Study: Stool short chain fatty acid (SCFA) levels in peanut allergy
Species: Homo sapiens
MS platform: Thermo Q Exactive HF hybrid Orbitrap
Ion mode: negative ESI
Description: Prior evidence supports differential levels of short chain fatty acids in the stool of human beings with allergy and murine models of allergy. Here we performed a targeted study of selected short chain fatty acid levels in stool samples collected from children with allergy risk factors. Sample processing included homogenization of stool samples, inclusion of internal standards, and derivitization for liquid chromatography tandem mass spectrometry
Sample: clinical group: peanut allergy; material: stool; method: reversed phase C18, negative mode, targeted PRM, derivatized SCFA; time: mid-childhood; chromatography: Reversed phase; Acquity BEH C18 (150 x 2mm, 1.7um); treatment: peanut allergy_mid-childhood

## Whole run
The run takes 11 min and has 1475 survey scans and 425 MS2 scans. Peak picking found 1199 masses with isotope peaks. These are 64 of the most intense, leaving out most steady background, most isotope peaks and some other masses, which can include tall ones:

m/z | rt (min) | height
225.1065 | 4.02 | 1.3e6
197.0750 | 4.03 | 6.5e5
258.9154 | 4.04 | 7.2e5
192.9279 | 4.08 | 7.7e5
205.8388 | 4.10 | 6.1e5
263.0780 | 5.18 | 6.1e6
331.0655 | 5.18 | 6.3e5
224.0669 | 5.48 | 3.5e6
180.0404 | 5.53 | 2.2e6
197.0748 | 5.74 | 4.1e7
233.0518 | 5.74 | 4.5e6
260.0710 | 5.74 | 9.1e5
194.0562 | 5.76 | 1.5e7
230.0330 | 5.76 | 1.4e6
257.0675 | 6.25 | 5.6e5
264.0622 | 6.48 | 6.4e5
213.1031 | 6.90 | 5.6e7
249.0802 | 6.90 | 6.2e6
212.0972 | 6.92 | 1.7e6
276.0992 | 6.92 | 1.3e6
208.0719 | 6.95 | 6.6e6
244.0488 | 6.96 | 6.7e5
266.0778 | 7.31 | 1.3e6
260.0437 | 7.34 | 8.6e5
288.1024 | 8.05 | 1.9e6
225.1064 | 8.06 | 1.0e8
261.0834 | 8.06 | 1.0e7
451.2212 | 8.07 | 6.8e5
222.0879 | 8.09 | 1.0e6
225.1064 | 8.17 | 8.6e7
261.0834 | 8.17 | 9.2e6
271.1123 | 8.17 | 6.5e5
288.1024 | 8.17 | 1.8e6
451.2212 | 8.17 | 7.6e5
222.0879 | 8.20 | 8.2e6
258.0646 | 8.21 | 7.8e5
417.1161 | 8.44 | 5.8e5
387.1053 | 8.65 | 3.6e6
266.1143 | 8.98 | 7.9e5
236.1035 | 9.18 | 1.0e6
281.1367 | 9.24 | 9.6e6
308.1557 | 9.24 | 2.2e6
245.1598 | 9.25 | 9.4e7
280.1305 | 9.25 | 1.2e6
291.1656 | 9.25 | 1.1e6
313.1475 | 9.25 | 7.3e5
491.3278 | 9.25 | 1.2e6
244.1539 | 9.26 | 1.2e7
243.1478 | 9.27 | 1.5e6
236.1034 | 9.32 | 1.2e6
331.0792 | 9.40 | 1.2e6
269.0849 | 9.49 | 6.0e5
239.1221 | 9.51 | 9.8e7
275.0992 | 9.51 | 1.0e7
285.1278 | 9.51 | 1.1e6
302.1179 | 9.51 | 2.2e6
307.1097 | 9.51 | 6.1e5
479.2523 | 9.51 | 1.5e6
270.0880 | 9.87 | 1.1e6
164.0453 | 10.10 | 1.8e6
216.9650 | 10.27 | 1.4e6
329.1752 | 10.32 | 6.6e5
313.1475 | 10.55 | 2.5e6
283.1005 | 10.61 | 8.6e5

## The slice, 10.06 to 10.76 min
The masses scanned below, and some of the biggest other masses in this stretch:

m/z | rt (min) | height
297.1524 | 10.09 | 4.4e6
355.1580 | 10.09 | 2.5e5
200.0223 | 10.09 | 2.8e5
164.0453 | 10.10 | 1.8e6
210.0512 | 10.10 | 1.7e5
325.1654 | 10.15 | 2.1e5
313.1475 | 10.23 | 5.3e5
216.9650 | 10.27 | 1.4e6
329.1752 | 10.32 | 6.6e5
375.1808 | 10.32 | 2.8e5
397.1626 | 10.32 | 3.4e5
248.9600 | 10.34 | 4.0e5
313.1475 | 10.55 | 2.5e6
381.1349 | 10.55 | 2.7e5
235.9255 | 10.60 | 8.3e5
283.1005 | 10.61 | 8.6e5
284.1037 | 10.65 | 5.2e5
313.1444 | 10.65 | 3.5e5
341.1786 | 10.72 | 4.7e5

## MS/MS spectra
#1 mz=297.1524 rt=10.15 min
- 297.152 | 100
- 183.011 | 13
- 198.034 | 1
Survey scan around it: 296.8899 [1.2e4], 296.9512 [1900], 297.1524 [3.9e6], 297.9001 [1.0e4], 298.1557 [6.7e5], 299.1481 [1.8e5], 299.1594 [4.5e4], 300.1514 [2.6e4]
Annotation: Likely formula C16H26O3S ([M-H]-, ion C16H25O3S-). Estimated probability 0.99.
Possible structures for C16H26O3S [M-H]- (probability): 0.19 4-decan-3-ylbenzenesulfonic acid, CCCCCCCC(CC)c1ccc(S(=O)(=O)O)cc1; 0.07 4-decan-2-ylbenzenesulfonic acid, CCCCCCCCC(C)c1ccc(S(=O)(=O)O)cc1; 0.05 4-decylbenzenesulfonic acid, CCCCCCCCCCc1ccc(S(=O)(=O)O)cc1; 0.04 4-decan-5-ylbenzenesulfonic acid, CCCCCC(CCCC)c1ccc(S(=O)(=O)O)cc1; 0.04 C10-LAS, CCCCCCC(CCC)c1ccc(S(=O)(=O)O)cc1; 0.61 something else
Peak assignments: 297.152 C16H25O3S- (precursor); 183.011 C8H7O3S-

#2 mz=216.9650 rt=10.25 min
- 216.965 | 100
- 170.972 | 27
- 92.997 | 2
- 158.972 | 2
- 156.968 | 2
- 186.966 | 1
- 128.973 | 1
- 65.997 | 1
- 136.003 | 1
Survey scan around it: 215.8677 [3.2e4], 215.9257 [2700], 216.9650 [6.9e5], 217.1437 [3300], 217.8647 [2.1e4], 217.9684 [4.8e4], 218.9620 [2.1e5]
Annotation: Likely formula C6H3ClN2O5 ([M-H]-, ion C6H2ClN2O5-).

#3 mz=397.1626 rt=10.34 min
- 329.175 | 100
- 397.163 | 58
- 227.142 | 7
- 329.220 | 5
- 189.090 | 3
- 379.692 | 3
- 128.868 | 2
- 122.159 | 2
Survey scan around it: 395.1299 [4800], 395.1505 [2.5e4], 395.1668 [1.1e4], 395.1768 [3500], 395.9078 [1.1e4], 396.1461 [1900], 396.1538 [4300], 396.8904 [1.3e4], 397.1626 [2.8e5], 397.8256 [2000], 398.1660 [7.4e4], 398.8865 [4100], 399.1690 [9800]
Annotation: Tentatively 15-Hydroxy-7-oxodehydroabietic acid, CC(C)(O)c1ccc2c(c1)C(=O)CC1C(C)(C(=O)O)CCCC21C (C20H26O4, [M-H+HCOONa]-). Estimated probability 0.68. Likely class: Prenol lipids. This ion alone may not settle the call.
Peak assignments: 397.163 C21H26NaO6- (precursor); 329.175 C20H25O4- loss of CHNaO2; 227.142 C16H19O-

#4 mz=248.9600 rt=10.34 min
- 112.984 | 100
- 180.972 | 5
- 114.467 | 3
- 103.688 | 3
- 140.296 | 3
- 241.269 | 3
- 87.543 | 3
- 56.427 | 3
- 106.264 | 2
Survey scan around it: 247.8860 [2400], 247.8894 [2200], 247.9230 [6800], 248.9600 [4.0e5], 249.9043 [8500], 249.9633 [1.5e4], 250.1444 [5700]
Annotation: Reads as inorganic or metal-containing ion. A better scan would help confirm this. Estimated probability 0.78.

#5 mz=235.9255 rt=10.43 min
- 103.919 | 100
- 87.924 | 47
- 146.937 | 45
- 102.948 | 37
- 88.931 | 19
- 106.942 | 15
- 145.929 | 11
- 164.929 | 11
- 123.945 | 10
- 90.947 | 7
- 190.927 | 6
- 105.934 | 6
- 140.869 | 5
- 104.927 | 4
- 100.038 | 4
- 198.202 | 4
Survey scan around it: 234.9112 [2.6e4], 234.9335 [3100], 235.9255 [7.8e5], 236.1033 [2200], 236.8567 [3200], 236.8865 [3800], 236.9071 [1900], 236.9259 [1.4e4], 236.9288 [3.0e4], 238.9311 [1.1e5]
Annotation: Reads as inorganic or metal-containing ion. Estimated probability 0.80.

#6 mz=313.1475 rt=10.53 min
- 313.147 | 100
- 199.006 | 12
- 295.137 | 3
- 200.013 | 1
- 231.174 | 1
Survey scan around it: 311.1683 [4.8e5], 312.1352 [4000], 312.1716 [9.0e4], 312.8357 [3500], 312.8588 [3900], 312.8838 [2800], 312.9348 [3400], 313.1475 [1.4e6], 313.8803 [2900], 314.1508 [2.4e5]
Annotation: Tentative composition C16H25O4S-. Estimated probability 0.67.
Peak assignments: 313.147 C16H25O4S- (precursor); 295.137 C16H23O3S- loss of H2O; 231.174 C16H23O- loss of H2O3S; 199.006 C8H7O4S-

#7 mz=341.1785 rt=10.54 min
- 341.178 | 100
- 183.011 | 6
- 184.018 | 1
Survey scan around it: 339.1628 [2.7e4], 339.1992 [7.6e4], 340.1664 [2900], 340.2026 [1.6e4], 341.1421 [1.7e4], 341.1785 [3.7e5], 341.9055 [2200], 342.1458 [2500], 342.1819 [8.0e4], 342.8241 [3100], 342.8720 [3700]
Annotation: Likely formula C18H30O4S ([M-H]-, ion C18H29O4S-). Estimated probability 0.97. Likely class: Benzene and substituted derivatives.
Peak assignments: 341.178 C18H29O4S- (precursor); 183.011 C8H7O3S-

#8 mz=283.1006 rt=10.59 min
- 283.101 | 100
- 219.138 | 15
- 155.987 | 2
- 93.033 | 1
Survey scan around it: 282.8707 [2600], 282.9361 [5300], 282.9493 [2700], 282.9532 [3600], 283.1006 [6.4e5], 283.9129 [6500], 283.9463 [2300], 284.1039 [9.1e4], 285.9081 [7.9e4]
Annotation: Tentatively 4-octanoylbenzenesulfonic acid, CCCCCCCC(=O)c1ccc(S(=O)(=O)O)cc1 (C14H20O4S, [M-H]-). Estimated probability 0.67.
Possible structures for C14H20O4S [M-H]- (probability): 0.67 4-octanoylbenzenesulfonic acid, CCCCCCCC(=O)c1ccc(S(=O)(=O)O)cc1; 0.33 something else
Peak assignments: 283.101 C14H19O4S- (precursor); 219.138 C14H19O2- loss of O2S; 155.987 C6H4O3S-•

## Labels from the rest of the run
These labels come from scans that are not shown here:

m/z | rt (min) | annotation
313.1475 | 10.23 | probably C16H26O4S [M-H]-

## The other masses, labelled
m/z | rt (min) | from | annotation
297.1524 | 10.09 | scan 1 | probably C16H26O3S [M-H]-
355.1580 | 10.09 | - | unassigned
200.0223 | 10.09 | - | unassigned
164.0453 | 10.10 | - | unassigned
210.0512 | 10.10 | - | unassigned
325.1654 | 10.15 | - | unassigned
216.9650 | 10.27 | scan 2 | probably C6H3ClN2O5 [M-H]-
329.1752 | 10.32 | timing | probably [M-H]- of the molecule that gives 397.1626 (tentatively 15-Hydroxy-7-oxodehydroabietic acid)
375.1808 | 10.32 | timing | probably [M+HCOO]- of the molecule that gives 397.1626 (tentatively 15-Hydroxy-7-oxodehydroabietic acid)
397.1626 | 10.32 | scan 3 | tentatively 15-Hydroxy-7-oxodehydroabietic acid, C20H26O4 [M-H+HCOONa]-
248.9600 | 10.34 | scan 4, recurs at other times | probably an inorganic or metal-containing ion (perhaps background, or a peak's tail)
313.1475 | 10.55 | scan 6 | tentatively C16H25O4S-
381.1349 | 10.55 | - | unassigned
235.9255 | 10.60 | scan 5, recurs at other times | probably an inorganic or metal-containing ion (perhaps background, or a peak's tail)
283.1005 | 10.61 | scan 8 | tentatively 4-octanoylbenzenesulfonic acid, C14H20O4S [M-H]-, usually a lab contaminant
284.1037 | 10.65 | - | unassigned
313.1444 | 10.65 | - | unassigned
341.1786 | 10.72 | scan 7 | probably C18H30O4S [M-H]-

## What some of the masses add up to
- At 10.32 min, 3 masses probably come from one molecule, tentatively 15-Hydroxy-7-oxodehydroabietic acid (C20H26O4): 397.1626 [M-H+HCOONa]-, 329.1752 [M-H]- and 375.1808 [M+HCOO]-.